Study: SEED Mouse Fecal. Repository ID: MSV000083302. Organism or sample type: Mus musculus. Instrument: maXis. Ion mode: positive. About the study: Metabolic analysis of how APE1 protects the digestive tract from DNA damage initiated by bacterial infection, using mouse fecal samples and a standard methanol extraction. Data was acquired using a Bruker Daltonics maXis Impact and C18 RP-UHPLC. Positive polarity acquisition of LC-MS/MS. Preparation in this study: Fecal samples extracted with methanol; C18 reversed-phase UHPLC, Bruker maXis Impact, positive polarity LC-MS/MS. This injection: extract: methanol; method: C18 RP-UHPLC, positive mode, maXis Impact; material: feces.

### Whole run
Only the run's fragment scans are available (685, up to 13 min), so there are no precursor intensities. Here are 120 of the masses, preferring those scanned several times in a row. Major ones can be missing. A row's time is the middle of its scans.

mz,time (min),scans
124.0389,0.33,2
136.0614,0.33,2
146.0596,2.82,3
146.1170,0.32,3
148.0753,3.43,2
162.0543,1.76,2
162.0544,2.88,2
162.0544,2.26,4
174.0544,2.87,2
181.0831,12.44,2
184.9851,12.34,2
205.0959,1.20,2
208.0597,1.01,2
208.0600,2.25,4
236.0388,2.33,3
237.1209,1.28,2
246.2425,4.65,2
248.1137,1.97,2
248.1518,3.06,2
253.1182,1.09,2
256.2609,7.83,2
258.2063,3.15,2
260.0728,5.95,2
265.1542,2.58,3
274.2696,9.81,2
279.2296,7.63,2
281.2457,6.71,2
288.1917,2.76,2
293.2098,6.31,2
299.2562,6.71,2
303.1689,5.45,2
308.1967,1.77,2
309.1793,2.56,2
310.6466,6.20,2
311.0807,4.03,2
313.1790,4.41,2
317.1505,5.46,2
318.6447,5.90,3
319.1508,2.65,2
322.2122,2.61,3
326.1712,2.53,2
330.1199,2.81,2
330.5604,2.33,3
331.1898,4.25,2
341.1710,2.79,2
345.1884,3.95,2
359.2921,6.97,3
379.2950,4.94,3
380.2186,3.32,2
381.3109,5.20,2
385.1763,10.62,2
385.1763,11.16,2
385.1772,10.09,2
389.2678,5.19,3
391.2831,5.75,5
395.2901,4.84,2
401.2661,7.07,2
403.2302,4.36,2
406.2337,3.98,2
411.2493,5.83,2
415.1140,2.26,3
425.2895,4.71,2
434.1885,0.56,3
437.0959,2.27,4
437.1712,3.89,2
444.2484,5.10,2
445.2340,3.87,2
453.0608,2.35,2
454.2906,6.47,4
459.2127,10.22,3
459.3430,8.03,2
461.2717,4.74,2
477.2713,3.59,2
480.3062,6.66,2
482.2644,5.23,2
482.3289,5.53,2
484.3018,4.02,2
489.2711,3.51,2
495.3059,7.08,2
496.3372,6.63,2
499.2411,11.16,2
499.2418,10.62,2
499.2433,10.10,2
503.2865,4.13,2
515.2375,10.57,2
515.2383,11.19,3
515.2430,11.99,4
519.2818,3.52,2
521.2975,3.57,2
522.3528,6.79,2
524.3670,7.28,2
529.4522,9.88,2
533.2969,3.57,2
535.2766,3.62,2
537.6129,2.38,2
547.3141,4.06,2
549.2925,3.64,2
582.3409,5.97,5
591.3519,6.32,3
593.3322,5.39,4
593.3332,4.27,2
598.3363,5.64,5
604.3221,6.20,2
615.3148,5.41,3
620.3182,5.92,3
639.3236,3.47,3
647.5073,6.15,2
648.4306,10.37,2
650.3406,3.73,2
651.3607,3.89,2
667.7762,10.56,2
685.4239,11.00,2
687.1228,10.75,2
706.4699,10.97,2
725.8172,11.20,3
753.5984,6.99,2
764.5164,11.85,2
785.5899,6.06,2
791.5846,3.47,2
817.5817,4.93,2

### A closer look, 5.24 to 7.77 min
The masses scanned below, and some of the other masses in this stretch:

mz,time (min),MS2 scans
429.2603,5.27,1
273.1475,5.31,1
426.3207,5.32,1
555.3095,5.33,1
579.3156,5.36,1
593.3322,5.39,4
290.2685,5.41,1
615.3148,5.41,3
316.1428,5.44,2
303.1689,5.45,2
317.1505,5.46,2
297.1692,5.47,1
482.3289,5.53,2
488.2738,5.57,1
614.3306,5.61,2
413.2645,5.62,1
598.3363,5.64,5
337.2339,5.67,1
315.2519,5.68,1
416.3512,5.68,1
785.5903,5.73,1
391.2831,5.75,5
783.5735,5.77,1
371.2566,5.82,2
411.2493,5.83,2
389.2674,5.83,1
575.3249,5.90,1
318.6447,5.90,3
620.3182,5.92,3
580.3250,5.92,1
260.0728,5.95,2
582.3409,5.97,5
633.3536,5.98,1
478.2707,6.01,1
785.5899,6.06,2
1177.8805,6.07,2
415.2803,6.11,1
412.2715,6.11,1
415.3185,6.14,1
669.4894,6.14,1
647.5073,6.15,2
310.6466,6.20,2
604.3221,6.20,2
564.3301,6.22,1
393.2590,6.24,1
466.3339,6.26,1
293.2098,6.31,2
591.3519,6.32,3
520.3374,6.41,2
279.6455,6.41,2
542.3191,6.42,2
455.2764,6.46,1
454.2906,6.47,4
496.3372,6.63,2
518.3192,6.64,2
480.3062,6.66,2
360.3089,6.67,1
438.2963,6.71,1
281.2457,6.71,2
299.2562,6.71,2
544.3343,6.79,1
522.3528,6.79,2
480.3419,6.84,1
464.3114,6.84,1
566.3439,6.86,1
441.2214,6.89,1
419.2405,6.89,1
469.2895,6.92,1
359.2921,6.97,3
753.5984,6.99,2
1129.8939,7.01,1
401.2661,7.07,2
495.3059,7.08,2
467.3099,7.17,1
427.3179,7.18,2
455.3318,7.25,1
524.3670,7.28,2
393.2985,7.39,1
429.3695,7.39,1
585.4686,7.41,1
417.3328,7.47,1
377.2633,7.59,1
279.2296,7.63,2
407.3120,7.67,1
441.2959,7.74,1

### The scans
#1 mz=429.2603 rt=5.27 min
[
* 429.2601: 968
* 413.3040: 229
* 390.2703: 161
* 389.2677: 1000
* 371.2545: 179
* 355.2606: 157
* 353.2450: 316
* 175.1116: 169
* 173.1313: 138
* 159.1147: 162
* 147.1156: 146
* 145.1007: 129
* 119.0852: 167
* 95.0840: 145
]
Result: Best ion formula, uncertain: C24H38NaO5+. This scan alone may not settle the call.
Peak formulas, by exact mass:
- 119.0852 C9H11+
- 145.1007 C11H13+
- 147.1156 C11H15+
- 173.1313 C13H17+
- 175.1116 C12H15O+
- 429.2601 C24H38NaO5+ precursor

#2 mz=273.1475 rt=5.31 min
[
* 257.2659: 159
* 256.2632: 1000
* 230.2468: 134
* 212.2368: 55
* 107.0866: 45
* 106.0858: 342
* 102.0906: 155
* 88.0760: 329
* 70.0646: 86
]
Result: Best ion formula, uncertain: C17H21O3+. This scan alone may not settle the call. Some main peaks are unassigned, so the spectrum may be mixed.

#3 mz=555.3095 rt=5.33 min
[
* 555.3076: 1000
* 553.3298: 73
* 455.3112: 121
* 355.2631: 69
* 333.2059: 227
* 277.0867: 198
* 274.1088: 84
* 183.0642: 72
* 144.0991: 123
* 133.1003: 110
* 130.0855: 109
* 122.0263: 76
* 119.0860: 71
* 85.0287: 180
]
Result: Low-mass fragments fit 119.0860 C9H11+, 85.0287 C4H5O2+. Formula: undetermined. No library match.

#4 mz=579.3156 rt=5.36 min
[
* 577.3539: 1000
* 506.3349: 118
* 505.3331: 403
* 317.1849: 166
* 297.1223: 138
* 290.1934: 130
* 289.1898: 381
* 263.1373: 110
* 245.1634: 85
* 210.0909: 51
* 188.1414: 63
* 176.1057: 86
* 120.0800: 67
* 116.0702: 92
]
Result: Best ion formula, uncertain: C32H43N4O6+.

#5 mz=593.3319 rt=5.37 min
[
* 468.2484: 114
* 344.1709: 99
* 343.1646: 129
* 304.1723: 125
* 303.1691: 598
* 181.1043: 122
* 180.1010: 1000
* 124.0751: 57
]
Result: [M+H]+ of C33H44N4O6; best candidate, uncertain: Urobilinogen, CCC1=C(C)C(Cc2[nH]c(Cc3[nH]c(CC4NC(=O)C(C)=C4CC)c(C)c3CCC(=O)O)c(CCC(=O)O)c2C)NC1=O. Likely class: Tetrapyrroles and derivatives.
Ranked candidates for C33H44N4O6 [M+H]+:
- Urobilinogen, CCC1=C(C)C(Cc2[nH]c(Cc3[nH]c(CC4NC(=O)C(C)=C4CC)c(C)c3CCC(=O)O)c(CCC(=O)O)c2C)NC1=O, p=65%
- CCC1=C(C)C(Cc2[nH]c(Cc3[nH]c(CC4NC(=O)C(CC)=C4C)c(C)c3CCC(=O)O)c(CCC(=O)O)c2C)NC1=O, p=6%
- other, p=29%
Peak formulas, by exact mass:
- 124.0751 C7H10NO+
- 180.1010 C10H14NO2+
- 303.1691 C17H23N2O3+
- 343.1646 C19H23N2O4+

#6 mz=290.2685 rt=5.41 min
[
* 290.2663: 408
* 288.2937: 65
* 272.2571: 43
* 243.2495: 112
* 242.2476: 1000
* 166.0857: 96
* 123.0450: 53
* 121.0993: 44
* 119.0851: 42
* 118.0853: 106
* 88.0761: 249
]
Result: Best ion formula, uncertain: C16H36NO3+.
Ranked candidates for C16H36NO3 [M]+:
- dodecyl-hydroxy-bis(2-hydroxyethyl)azanium, CCCCCCCCCCCC[N+](O)(CCO)CCO, p=43%
- other, p=57%
Peak formulas, by exact mass:
- 88.0761 C4H10NO+
- 118.0853 C5H12NO2+ (loss of C11H24O)
- 119.0851 C9H11+
- 121.0993 C9H13+
- 242.2476 C15H32NO+ (loss of CH4O2)
- 272.2571 C16H34NO2+ (loss of H2O)
- 290.2663 C16H36NO3+ precursor

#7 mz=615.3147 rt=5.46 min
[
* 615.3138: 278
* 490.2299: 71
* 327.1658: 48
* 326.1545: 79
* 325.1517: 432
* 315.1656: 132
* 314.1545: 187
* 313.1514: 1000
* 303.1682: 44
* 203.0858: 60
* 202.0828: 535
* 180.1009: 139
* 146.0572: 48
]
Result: Elutes with scan 5, and together they fit one molecule, C33H44N4O6, as [M+H]+ there and [M+Na]+ here. [M+Na]+ of C33H44N4O6, probably Urobilinogen, CCC1=C(C)C(Cc2[nH]c(Cc3[nH]c(CC4NC(=O)C(C)=C4CC)c(C)c3CCC(=O)O)c(CCC(=O)O)c2C)NC1=O. Likely class: Tetrapyrroles and derivatives.
Ranked candidates for C33H44N4O6 [M+Na]+:
- Urobilinogen, CCC1=C(C)C(Cc2[nH]c(Cc3[nH]c(CC4NC(=O)C(C)=C4CC)c(C)c3CCC(=O)O)c(CCC(=O)O)c2C)NC1=O, p=71%
- CCC1=C(C)C(Cc2[nH]c(Cc3[nH]c(CC4NC(=O)C(CC)=C4C)c(C)c3CCC(=O)O)c(CCC(=O)O)c2C)NC1=O, p=8%
- other, p=21%
Peak formulas, by exact mass:
- 146.0572 C7H9NNaO+
- 180.1009 C10H14NO2+
- 615.3138 C33H44N4NaO6+ precursor

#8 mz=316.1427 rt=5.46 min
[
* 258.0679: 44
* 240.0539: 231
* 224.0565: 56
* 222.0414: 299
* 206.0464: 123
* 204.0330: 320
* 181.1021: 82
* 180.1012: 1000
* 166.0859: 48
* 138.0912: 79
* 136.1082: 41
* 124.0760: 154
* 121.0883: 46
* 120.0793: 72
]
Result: Reads as calcium adduct ion (CaC13H26NO5+).

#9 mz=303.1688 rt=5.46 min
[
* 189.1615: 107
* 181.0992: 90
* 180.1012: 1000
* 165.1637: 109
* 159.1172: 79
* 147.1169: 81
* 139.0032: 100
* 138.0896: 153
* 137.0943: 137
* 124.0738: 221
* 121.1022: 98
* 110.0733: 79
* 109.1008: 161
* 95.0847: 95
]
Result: Best ion formula, uncertain: C17H23N2O3+. This scan alone may not settle the call.
Peak formulas, by exact mass:
- 95.0847 C7H11+
- 109.1008 C8H13+ (loss of C9H10N2O3)
- 124.0738 C7H10NO+ (loss of C10H13NO2)
- 137.0943 C9H13O+ (loss of C8H10N2O2)
- 138.0896 C8H12NO+ (loss of C9H11NO2)
- 147.1169 C11H15+ (loss of C6H8N2O3)
- 159.1172 C12H15+ (loss of C5H8N2O3)
- 180.1012 C10H14NO2+ (loss of C7H9NO)
- 181.0992 C14H13+ (loss of C3H10N2O3)
- 189.1615 C14H21+ (loss of C3H2N2O3)

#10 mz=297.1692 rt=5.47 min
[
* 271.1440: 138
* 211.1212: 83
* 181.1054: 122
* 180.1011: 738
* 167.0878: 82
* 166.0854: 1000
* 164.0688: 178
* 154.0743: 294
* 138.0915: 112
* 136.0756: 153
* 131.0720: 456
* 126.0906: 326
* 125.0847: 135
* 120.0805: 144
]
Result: Low-mass fragments fit 120.0805 C8H10N+. Formula candidates: C17H21N4O+, score 0.35. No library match.

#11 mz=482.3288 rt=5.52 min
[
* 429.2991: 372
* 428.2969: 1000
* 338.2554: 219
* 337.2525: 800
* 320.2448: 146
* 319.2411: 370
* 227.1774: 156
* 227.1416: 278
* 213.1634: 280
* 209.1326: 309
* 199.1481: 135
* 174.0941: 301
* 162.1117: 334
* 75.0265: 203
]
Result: [M+H]+ of C27H47NO4S; best candidate, uncertain: CSCCNC(=O)CCC(C)C1CCC2C3C(O)CC4CC(O)CCC4(C)C3CC(O)C12C.
Ranked candidates for C27H47NO4S [M+H]+:
- CSCCNC(=O)CCC(C)C1CCC2C3C(O)CC4CC(O)CCC4(C)C3CC(O)C12C, p=52%
- CSCCNC(=O)CCC(C)C1CCC2C3C(O)C(O)C4CC(O)CCC4(C)C3CCC12C, p=9%
- other, p=39%
Peak formulas, by exact mass:
- 75.0265 C3H7S+
- 162.1117 C7H16NO3+
- 174.0941 C8H16NOS+
- 199.1481 C15H19+
- 209.1326 C16H17+
- 213.1634 C16H21+
- 227.1416 C16H19O+
- 227.1774 C17H23+
- 428.2969 C27H42NOS+ (loss of 3 H2O)

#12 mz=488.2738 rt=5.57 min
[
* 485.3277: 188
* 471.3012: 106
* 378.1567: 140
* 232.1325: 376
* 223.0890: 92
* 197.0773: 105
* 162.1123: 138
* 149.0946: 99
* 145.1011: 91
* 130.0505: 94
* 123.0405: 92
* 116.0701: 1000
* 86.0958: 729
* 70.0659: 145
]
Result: Ion C26H38N3O6+, likely [M+H]+ of C26H37N3O6; structure open. Likely class: Carboxylic acids and derivatives.
Peak formulas, by exact mass:
- 70.0659 C4H8N+
- 86.0958 C5H12N+
- 116.0701 C5H10NO2+
- 123.0405 C2H7N2O4+
- 130.0505 C5H8NO3+
- 145.1011 C11H13+
- 149.0946 C10H13O+
- 162.1123 C7H16NO3+
- 197.0773 C5H13N2O6+
- 232.1325 C14H18NO2+

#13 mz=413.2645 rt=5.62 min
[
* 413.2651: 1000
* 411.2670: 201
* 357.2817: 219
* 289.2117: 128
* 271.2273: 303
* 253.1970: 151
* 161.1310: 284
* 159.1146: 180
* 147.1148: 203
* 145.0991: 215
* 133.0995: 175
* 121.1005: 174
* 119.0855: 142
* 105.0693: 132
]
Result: Best ion formula, uncertain: C24H38NaO4+. This scan alone may not settle the call.
Ranked candidates for C24H38O4 [M+Na]+:
- Apocholic acid, CC(CCC(=O)O)C1CCC2=C3CCC4CC(O)CCC4(C)C3CC(O)C21C, p=9%
- 3beta,6beta-Dihydroxychol-4-en-24-oic Acid, CC(CCC(=O)O)C1CCC2C3CC(O)C4=CC(O)CCC4(C)C3CCC12C, p=4%
- other, p=87%
Peak formulas, by exact mass:
- 105.0693 C8H9+
- 119.0855 C9H11+
- 121.1005 C9H13+
- 161.1310 C12H17+
- 271.2273 C16H31O3+ (loss of C8H7NaO)
- 289.2117 C17H30NaO2+ (loss of C7H8O2)
- 413.2651 C24H38NaO4+ precursor

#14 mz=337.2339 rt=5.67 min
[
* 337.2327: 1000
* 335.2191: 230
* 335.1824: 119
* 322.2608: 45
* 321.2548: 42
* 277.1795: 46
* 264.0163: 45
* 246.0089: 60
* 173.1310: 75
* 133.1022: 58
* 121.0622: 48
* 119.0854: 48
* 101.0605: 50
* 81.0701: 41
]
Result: Best ion formula, uncertain: C20H33O4+. This scan alone may not settle the call.

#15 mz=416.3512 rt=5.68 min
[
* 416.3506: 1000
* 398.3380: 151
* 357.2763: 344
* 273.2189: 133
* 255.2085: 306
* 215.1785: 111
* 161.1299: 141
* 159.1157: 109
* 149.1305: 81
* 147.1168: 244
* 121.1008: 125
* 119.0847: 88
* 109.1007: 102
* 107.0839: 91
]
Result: Ion formula C27H46NO2+; adduct and structure open. Likely class: Steroids and steroid derivatives.
Ranked candidates:
- Tomatidine, CC1CCC2(NC1)OC1CC3C4CCC5CC(O)CCC5(C)C4CCC3(C)C1C2C as [M+H]+, p=20%
- CC1=C(CCC(C)CN)OC2CC3C4CCC5CC(O)CCC5(C)C4CCC3(C)C12 as [M+H]+, p=9%
- CC(C)NC1CCC2(C)C(C1)CC(O)C1C2CCC2(C)C(C(C)CCC(=O)O)CCC12 as [M+H-H2O]+, p=4%
- other, p=67%
Peak formulas, by exact mass:
- 107.0839 C8H11+
- 109.1007 C8H13+
- 119.0847 C9H11+
- 121.1008 C9H13+
- 147.1168 C11H15+
- 149.1305 C11H17+
- 159.1157 C12H15+
- 215.1785 C16H23+
- 255.2085 C19H27+ (loss of C8H19NO2)
- 273.2189 C19H29O+ (loss of C8H17NO)
- 357.2763 C24H37O2+ (loss of C3H9N)
- 398.3380 C27H44NO+ (loss of H2O)
- 416.3506 C27H46NO2+ precursor

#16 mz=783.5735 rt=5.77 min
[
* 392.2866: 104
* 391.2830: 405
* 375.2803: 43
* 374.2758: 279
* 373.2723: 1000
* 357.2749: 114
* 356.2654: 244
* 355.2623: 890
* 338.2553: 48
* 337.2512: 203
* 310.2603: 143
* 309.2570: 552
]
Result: Best ion formula, uncertain: C48H79O8+. The call may need more than this one scan.
Ranked candidates for C48H78O8 [M+H]+:
- CC(CCC(=O)O)C1CCC2C3C(O)CC4CC(OC(=O)CCC(C)C5CCC6C7C(O)CC8CC(O)CCC8(C)C7CC(O)C56C)CCC4(C)C3CCC12C, p=20%
- CC(CCC(=O)OC1CCC2(C)C(C1)CC(O)C1C2CC(O)C2(C)C(C(C)CCC(=O)O)CCC12)C1CCC2C3CCC4CC(O)CCC4(C)C3CC(O)C12C, p=5%
- CC(CCC(=O)OC1CCC2(C)C(C1)CC(O)C1C2CC(O)C2(C)C(C(C)CCC(=O)O)CCC12)C1CCC2C3C(O)CC4CC(O)CCC4(C)C3CCC12C, p=4%
- other, p=71%
Peak formulas, by exact mass:
- 309.2570 C23H33+
- 337.2512 C24H33O+
- 355.2623 C24H35O2+
- 357.2749 C24H37O2+
- 373.2723 C24H37O3+
- 391.2830 C24H39O4+

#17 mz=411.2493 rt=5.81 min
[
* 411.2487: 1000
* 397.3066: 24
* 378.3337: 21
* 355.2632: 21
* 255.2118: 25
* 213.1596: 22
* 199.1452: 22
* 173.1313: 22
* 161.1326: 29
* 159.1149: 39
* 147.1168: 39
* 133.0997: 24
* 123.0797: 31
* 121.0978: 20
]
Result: Best ion formula, uncertain: C24H36NaO4+. This scan alone may not settle the call.
Peak formulas, by exact mass:
- 123.0797 C8H11O+
- 147.1168 C11H15+
- 161.1326 C12H17+
- 173.1313 C13H17+
- 255.2118 C19H27+ (loss of C5H9NaO4)
- 411.2487 C24H36NaO4+ precursor

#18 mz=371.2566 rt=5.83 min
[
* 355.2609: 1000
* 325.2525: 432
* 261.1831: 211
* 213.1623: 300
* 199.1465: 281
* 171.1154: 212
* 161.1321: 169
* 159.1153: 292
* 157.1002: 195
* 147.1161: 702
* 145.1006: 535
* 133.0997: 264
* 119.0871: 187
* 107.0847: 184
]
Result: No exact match. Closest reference: 6a,12a-Dihydroxylithocholic acid, CC(CCC(=O)O)C1CCC2C3CC(O)C4CC(O)CCC4(C)C3CC(O)C12C ([M+H-2H2O]+ 373.2737), shifted by -2.0157 (-H2). That gives C24H35O3+. The link is tentative.
Peak formulas, by exact mass:
- 107.0847 C8H11+
- 133.0997 C10H13+
- 145.1006 C11H13+
- 147.1161 C11H15+
- 157.1002 C12H13+
- 159.1153 C12H15+
- 161.1321 C12H17+
- 171.1154 C13H15+
- 199.1465 C15H19+ (loss of C9H16O3)
- 213.1623 C16H21+ (loss of C8H14O3)
- 261.1831 C17H25O2+ (loss of C7H10O)

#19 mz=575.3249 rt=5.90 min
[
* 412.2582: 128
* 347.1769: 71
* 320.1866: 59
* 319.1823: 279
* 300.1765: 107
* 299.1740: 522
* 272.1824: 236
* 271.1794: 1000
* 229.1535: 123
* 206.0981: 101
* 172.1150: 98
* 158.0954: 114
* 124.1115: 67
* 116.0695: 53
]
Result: Low-mass fragments fit 124.1115 C8H14N+, 116.0695 C5H10NO2+. Formula: undetermined. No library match.

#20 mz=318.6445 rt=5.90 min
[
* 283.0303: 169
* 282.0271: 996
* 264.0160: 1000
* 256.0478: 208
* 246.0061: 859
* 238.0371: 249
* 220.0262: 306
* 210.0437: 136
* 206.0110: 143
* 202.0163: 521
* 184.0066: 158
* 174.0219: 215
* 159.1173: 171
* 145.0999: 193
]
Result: Formula: undetermined. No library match.

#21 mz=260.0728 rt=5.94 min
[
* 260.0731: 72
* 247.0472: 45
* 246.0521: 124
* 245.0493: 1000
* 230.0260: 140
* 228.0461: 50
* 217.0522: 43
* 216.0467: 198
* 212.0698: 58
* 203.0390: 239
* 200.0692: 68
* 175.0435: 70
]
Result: Ion C14H14NO2S+, likely [M+H]+ of C14H13NO2S; structure open.
Peak formulas, by exact mass:
- 200.0692 C12H10NO2+ (loss of C2H4S)
- 212.0698 C13H10NO2+ (loss of CH4S)
- 216.0467 C12H10NOS+ (loss of C2H4O)
- 228.0461 C13H10NOS+ (loss of CH4O)
- 230.0260 C12H8NO2S+ (loss of C2H6)
- 260.0731 C14H14NO2S+ precursor

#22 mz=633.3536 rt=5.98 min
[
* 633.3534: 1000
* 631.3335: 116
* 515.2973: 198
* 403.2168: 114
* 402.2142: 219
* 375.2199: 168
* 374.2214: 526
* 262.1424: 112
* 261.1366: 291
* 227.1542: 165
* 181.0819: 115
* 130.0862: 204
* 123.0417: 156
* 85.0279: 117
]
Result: Formula: undetermined. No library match.

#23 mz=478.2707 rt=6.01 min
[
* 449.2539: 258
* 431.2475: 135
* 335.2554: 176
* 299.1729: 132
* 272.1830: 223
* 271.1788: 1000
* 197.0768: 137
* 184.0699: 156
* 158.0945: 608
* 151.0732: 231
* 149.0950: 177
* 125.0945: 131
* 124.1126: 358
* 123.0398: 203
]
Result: Low-mass fragments fit 124.1126 C8H14N+. Formula: undetermined. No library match.

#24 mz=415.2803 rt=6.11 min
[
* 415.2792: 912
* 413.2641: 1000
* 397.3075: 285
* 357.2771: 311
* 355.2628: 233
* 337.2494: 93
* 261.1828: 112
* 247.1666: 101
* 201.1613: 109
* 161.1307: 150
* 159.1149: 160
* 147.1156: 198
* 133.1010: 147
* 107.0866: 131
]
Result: Ion formula C24H40NaO4+; adduct and structure open. Likely class: Steroids and steroid derivatives.
Peak formulas, by exact mass:
- 133.1010 C10H13+
- 147.1156 C11H15+
- 355.2628 C24H35O2+
- 415.2792 C24H40NaO4+ precursor

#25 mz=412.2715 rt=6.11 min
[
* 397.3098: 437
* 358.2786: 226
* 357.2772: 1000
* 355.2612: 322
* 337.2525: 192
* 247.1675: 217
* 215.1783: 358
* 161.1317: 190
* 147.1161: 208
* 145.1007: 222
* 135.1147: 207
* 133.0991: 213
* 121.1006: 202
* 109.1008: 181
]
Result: Low-mass fragments fit 161.1317 C12H17+, 147.1161 C11H15+, 145.1007 C11H13+, 121.1006 C9H13+, 109.1008 C8H13+. Formula: undetermined. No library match.

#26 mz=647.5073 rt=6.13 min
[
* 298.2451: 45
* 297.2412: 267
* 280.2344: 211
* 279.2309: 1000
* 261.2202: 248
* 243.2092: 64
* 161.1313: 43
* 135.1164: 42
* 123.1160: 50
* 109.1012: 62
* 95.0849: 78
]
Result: Best ion formula, uncertain: C36H71O9+.
Peak formulas, by exact mass:
- 95.0849 C7H11+
- 109.1012 C8H13+
- 123.1160 C9H15+
- 135.1164 C10H15+
- 161.1313 C12H17+
- 243.2092 C18H27+
- 261.2202 C18H29O+
- 279.2309 C18H31O2+
- 297.2412 C18H33O3+

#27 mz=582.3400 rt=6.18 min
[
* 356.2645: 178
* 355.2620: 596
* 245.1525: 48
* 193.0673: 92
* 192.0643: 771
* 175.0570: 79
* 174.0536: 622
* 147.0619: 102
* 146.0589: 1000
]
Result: Best ion formula, uncertain: C34H48NO7+. This ion alone may not settle the call.
Peak formulas, by exact mass:
- 146.0589 C9H8NO+
- 174.0536 C10H8NO2+
- 192.0643 C10H10NO3+
- 245.1525 C16H21O2+
- 355.2620 C24H35O2+

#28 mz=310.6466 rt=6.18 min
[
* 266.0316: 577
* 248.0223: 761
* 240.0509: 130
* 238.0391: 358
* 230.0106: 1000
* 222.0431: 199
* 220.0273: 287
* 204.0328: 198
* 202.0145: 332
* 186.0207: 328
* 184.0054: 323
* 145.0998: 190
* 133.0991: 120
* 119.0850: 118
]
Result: Formula: undetermined. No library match.

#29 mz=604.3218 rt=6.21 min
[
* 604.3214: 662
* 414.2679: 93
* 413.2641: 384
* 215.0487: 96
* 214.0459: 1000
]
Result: Best ion formula, uncertain: C34H47NNaO7+.
Ranked candidates for C34H47NO7 [M+Na]+:
- CC(CCC(=O)O)C1CCC2C3C(O)CC4CC(OC(=O)CC5C(=O)Nc6ccccc65)CCC4(C)C3CC(O)C12C (in silico), p=23%
- other, p=77%
Peak formulas, by exact mass:
- 214.0459 C10H9NNaO3+
- 604.3214 C34H47NNaO7+ precursor

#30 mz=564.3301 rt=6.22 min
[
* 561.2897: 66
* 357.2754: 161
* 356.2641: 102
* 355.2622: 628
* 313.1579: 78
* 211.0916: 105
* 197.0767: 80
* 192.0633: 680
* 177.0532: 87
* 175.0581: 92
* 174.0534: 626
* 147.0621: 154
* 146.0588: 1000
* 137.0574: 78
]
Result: Ion C34H46NO6+, likely [M+H]+ of C34H45NO6; structure open. Likely class: Steroids and steroid derivatives.
Ranked candidates for C34H45NO6 [M+H]+:
- CC(CCC(=O)O)C1CCC2C3C(=O)CC4CC(OC(=O)CC5C(=O)Nc6ccccc65)CCC4(C)C3CCC12C (in silico), p=19%
- other, p=81%
Peak formulas, by exact mass:
- 146.0588 C9H8NO+
- 174.0534 C10H8NO2+
- 177.0532 C10H9O3+
- 192.0633 C10H10NO3+
- 313.1579 C23H21O+
- 355.2622 C24H35O2+
- 357.2754 C24H37O2+

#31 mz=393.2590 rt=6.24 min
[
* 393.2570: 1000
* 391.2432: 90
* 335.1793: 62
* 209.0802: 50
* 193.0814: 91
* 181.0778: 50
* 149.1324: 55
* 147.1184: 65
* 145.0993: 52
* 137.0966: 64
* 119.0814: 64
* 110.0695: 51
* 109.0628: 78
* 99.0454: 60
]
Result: Best ion formula, uncertain: C21H38NaO5+. This scan alone may not settle the call.
Peak formulas, by exact mass:
- 109.0628 C5H10NaO+
- 137.0966 C9H13O+
- 149.1324 C11H17+
- 193.0814 C9H14NaO3+
- 335.1793 C17H28NaO5+ (loss of C4H10)
- 393.2570 C21H38NaO5+ precursor

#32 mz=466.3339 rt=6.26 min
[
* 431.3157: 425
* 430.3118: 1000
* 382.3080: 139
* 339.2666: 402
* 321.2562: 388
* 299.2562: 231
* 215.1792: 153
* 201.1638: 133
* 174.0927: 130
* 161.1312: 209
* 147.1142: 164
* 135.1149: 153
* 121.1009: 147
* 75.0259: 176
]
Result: [M+H]+ of C27H47NO3S; best candidate, uncertain: CSCCNC(=O)CCC(C)C1CCC2C3CCC4CC(O)CCC4(C)C3CC(O)C12C. Likely class: Steroids and steroid derivatives.
Ranked candidates for C27H47NO3S [M+H]+:
- CSCCNC(=O)CCC(C)C1CCC2C3CCC4CC(O)CCC4(C)C3CC(O)C12C, p=55%
- CSCCNC(=O)CCC(C)C1CCC2C3C(O)CC4CC(O)CCC4(C)C3CCC12C, p=6%
- other, p=39%
Peak formulas, by exact mass:
- 75.0259 C3H7S+
- 121.1009 C9H13+
- 135.1149 C10H15+
- 161.1312 C12H17+
- 174.0927 C8H16NOS+
- 201.1638 C15H21+
- 215.1792 C16H23+
- 299.2562 C18H35O3+ (loss of C9H13NS)
- 321.2562 C24H33+
- 339.2666 C24H35O+
- 382.3080 C26H40NO+
- 430.3118 C27H44NOS+ (loss of 2 H2O)

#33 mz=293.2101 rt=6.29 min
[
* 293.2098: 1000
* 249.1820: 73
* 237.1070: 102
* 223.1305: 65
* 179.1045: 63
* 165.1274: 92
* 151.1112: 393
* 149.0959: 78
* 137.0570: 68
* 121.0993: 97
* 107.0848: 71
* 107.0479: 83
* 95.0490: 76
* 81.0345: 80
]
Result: Best ion formula, uncertain: C18H29O3+.
Peak formulas, by exact mass:
- 81.0345 C5H5O+
- 95.0490 C6H7O+ (loss of C12H22O2)
- 107.0479 C7H7O+ (loss of C11H22O2)
- 107.0848 C8H11+ (loss of C10H18O3)
- 121.0993 C9H13+ (loss of C9H16O3)
- 149.0959 C10H13O+ (loss of C8H16O2)
- 151.1112 C10H15O+ (loss of C8H14O2)
- 165.1274 C11H17O+ (loss of C7H12O2)
- 179.1045 C11H15O2+ (loss of C7H14O)
- 223.1305 C13H19O3+ (loss of C5H10)
- 249.1820 C16H25O2+ (loss of C2H4O)
- 293.2098 C18H29O3+ precursor

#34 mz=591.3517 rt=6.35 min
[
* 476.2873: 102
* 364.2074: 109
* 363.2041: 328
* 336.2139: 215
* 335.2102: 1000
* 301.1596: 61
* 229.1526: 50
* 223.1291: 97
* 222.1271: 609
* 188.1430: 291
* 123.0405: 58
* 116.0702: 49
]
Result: Best ion formula, uncertain: C34H47N4O5+.
Peak formulas, by exact mass:
- 116.0702 C5H10NO2+
- 123.0405 C2H7N2O4+
- 188.1430 C13H18N+
- 222.1271 C16H16N+
- 229.1526 C11H21N2O3+
- 301.1596 C22H21O+
- 335.2102 C22H27N2O+
- 476.2873 C29H38N3O3+ (loss of C5H9NO2)

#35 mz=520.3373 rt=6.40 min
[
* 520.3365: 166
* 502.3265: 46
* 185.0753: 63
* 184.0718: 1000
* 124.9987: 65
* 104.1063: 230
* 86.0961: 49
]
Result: Level 3: LPC 18:2 | C26H50NO7P | [M+H]+.
Peak formulas, by exact mass:
- 86.0961 C5H12N+
- 104.1063 C5H14NO+
- 124.9987 C2H6O4P+
- 184.0718 C5H15NO4P+
- 502.3265 C26H49NO6P+ (loss of H2O)
- 520.3365 C26H51NO7P+ precursor

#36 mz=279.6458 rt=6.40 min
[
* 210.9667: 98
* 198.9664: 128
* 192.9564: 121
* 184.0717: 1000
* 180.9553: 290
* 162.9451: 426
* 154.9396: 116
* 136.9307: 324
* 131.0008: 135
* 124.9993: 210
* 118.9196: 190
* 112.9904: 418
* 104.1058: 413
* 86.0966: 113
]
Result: Formula: undetermined. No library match.

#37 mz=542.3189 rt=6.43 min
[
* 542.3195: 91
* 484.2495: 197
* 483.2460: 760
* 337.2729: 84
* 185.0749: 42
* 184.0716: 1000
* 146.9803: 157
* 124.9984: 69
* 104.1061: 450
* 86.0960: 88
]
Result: Elutes with scan 35, and together they fit one molecule, C26H50NO7P, as [M+H]+ there and [M+Na]+ here. The ion is then C26H50NNaO7P+.
Peak formulas, by exact mass:
- 86.0960 C5H12N+
- 104.1061 C5H14NO+
- 146.9803 C2H5NaO4P+
- 483.2460 C23H41NaO7P+ (loss of C3H9N)
- 542.3195 C26H50NNaO7P+ precursor

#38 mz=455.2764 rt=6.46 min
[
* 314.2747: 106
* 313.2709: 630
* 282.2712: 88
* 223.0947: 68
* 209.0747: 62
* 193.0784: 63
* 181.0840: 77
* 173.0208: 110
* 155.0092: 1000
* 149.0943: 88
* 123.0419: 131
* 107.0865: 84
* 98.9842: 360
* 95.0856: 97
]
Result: Ion C21H44O8P+, likely [M+H]+ of C21H43O8P; structure open. This scan alone may not settle the call.
Ranked candidates for C21H43O8P [M+H]+:
- CCCCCCCCCCCCCCCC(=O)OCC(O)COP(=O)(O)OCCO (in silico), p=16%
- CCCCCCCCCCCCCC(=O)OCC(O)COP(=O)(O)OCC(O)CC, p=6%
- CCCCCCCCCCCCCCCC(=O)OCC(COP(=O)(O)O)OCCO, p=4%
- other, p=74%
Peak formulas, by exact mass:
- 95.0856 C7H11+
- 98.9842 H4O4P+
- 107.0865 C8H11+
- 149.0943 C10H13O+
- 155.0092 C3H8O5P+
- 173.0208 C3H10O6P+
- 181.0840 C10H13O3+
- 223.0947 C12H15O4+
- 313.2709 C19H37O3+ (loss of C2H7O5P)

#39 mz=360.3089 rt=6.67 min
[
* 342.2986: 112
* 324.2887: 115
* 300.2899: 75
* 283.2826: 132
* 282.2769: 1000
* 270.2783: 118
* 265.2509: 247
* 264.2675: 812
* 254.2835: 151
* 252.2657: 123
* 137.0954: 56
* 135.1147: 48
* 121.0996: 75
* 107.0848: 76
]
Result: Ion formula C20H42NO4+; adduct and structure open.
Peak formulas, by exact mass:
- 107.0848 C8H11+
- 121.0996 C9H13+
- 137.0954 C9H13O+
- 252.2657 C17H34N+ (loss of C3H8O4)
- 254.2835 C17H36N+ (loss of C3H6O4)
- 264.2675 C18H34N+
- 265.2509 C18H33O+
- 270.2783 C17H36NO+ (loss of C3H6O3)
- 282.2769 C18H36NO+ (loss of C2H6O3)
- 300.2899 C18H38NO2+ (loss of C2H4O2)
- 324.2887 C20H38NO2+ (loss of 2 H2O)
- 342.2986 C20H40NO3+ (loss of H2O)

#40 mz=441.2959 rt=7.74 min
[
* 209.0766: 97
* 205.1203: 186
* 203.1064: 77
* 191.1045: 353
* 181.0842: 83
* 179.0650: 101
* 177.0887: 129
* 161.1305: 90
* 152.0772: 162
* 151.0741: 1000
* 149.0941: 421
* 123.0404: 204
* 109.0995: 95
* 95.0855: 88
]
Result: Ion formula C28H41O4+; adduct and structure open. Likely class: Prenol lipids.
Ranked candidates for C28H40O4 [M+H]+:
- 13'-carboxy-gamma-tocotrienol, CC(=CCCC(C)=CCCC1(C)CCc2cc(O)c(C)c(C)c2O1)CCC=C(C)C(=O)O, p=32%
- CC(=CCCC(C)=CCCC1(C)CCc2c(C)c(O)cc(C)c2O1)CCC=C(C)C(=O)O, p=5%
- other, p=63%
Peak formulas, by exact mass:
- 95.0855 C7H11+
- 109.0995 C8H13+
- 149.0941 C10H13O+
- 151.0741 C9H11O2+
- 161.1305 C12H17+
- 177.0887 C11H13O2+
- 181.0842 C10H13O3+
- 191.1045 C12H15O2+
- 203.1064 C13H15O2+
- 205.1203 C13H17O2+

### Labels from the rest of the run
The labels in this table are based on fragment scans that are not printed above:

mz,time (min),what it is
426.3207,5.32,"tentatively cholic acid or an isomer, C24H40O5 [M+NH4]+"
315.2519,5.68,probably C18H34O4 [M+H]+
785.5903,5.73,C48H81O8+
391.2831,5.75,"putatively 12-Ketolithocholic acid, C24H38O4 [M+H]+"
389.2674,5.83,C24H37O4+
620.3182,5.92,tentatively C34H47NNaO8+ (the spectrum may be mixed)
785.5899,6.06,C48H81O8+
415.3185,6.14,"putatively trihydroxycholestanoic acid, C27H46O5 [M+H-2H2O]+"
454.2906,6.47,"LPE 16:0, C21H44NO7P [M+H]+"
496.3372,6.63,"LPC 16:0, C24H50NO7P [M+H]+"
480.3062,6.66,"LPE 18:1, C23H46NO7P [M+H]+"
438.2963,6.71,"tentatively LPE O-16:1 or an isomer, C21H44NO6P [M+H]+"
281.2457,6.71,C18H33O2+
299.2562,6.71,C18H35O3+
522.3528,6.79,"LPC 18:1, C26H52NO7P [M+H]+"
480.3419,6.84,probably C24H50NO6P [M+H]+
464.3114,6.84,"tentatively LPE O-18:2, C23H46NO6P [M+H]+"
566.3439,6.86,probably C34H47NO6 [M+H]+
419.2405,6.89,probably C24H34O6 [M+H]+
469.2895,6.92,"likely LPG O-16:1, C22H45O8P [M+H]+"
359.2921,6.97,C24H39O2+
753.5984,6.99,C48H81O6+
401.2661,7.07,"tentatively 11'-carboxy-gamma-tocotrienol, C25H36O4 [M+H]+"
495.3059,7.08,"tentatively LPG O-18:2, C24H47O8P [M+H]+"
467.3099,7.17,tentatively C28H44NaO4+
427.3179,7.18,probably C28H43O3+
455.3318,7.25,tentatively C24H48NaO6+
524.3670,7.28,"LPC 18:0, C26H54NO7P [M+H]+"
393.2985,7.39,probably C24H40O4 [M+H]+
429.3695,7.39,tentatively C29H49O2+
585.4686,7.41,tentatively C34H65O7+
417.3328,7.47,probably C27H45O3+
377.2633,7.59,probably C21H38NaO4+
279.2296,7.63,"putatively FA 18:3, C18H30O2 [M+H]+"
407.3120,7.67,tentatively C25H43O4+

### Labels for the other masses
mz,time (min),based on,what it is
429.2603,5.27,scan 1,tentatively C24H38NaO5+
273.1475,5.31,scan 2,tentatively C17H21O3+ (the spectrum may be mixed)
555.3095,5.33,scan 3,no label
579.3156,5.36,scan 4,tentatively C32H43N4O6+
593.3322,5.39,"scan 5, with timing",probably [M+H]+ of the molecule that gives 615.3148 (likely Urobilinogen)
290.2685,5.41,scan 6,tentatively C16H36NO3+
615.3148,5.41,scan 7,"likely Urobilinogen, C33H44N4O6 [M+Na]+"
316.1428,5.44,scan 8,probably a calcium adduct ion
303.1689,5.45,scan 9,tentatively C17H23N2O3+
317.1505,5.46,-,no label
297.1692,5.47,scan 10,no label
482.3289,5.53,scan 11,"tentatively CSCCNC(=O)CCC(C)C1CCC2C3C(O)CC4CC(O)CCC4(C)C3CC(O)C12C, C27H47NO4S [M+H]+"
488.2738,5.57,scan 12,probably C26H37N3O6 [M+H]+
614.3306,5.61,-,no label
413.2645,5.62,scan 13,tentatively C24H38NaO4+
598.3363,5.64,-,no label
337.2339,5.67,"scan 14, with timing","tentatively C20H33O4+, though it may just be [M+Na]+ of the molecule that gives 315.2519 (C18H34O4)"
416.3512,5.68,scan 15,C27H46NO2+
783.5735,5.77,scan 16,tentatively C48H79O8+
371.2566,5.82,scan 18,C24H35O3+
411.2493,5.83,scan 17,tentatively C24H36NaO4+
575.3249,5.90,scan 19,no label
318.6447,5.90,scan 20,no label
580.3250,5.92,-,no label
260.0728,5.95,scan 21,probably C14H13NO2S [M+H]+
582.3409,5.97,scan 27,tentatively C34H48NO7+
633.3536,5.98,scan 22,no label
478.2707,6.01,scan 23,no label
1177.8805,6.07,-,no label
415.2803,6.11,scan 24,C24H40NaO4+
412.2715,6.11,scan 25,no label
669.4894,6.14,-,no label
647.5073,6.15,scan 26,tentatively C36H71O9+
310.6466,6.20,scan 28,no label
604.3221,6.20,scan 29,tentatively C34H47NNaO7+
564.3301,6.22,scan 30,probably C34H45NO6 [M+H]+
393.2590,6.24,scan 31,tentatively C21H38NaO5+
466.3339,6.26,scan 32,"tentatively CSCCNC(=O)CCC(C)C1CCC2C3CCC4CC(O)CCC4(C)C3CC(O)C12C, C27H47NO3S [M+H]+"
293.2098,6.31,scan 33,tentatively C18H29O3+
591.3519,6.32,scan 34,tentatively C34H47N4O5+
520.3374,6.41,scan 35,"LPC 18:2, C26H50NO7P [M+H]+"
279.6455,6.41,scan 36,no label
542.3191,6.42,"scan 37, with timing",probably [M+Na]+ of the molecule that gives 520.3374 (LPC 18:2)
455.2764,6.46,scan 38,probably C21H43O8P [M+H]+
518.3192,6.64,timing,probably [M+Na]+ of the molecule that gives 496.3372 (LPC 16:0)
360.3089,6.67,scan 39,C20H42NO4+
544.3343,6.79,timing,probably [M+Na]+ of the molecule that gives 522.3528 (LPC 18:1)
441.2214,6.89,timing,probably [M+Na]+ of the molecule that gives 419.2405 (C24H34O6)
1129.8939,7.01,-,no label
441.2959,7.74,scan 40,C28H41O4+

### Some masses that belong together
- At 5.41 min, 2 masses probably come from one molecule, likely Urobilinogen (C33H44N4O6): 615.3148 [M+Na]+ and 593.3322 [M+H]+.
- At 6.41 min, 2 masses probably come from one molecule, LPC 18:2 (C26H50NO7P): 520.3374 [M+H]+ and 542.3191 [M+Na]+.
- At 6.63 min, 2 masses probably come from one molecule, LPC 16:0 (C24H50NO7P): 496.3372 [M+H]+ and 518.3192 [M+Na]+.
- At 6.79 min, 2 masses probably come from one molecule, LPC 18:1 (C26H52NO7P): 522.3528 [M+H]+ and 544.3343 [M+Na]+.
- At 6.89 min, 2 masses probably come from one molecule, C24H34O6: 419.2405 [M+H]+ and 441.2214 [M+Na]+.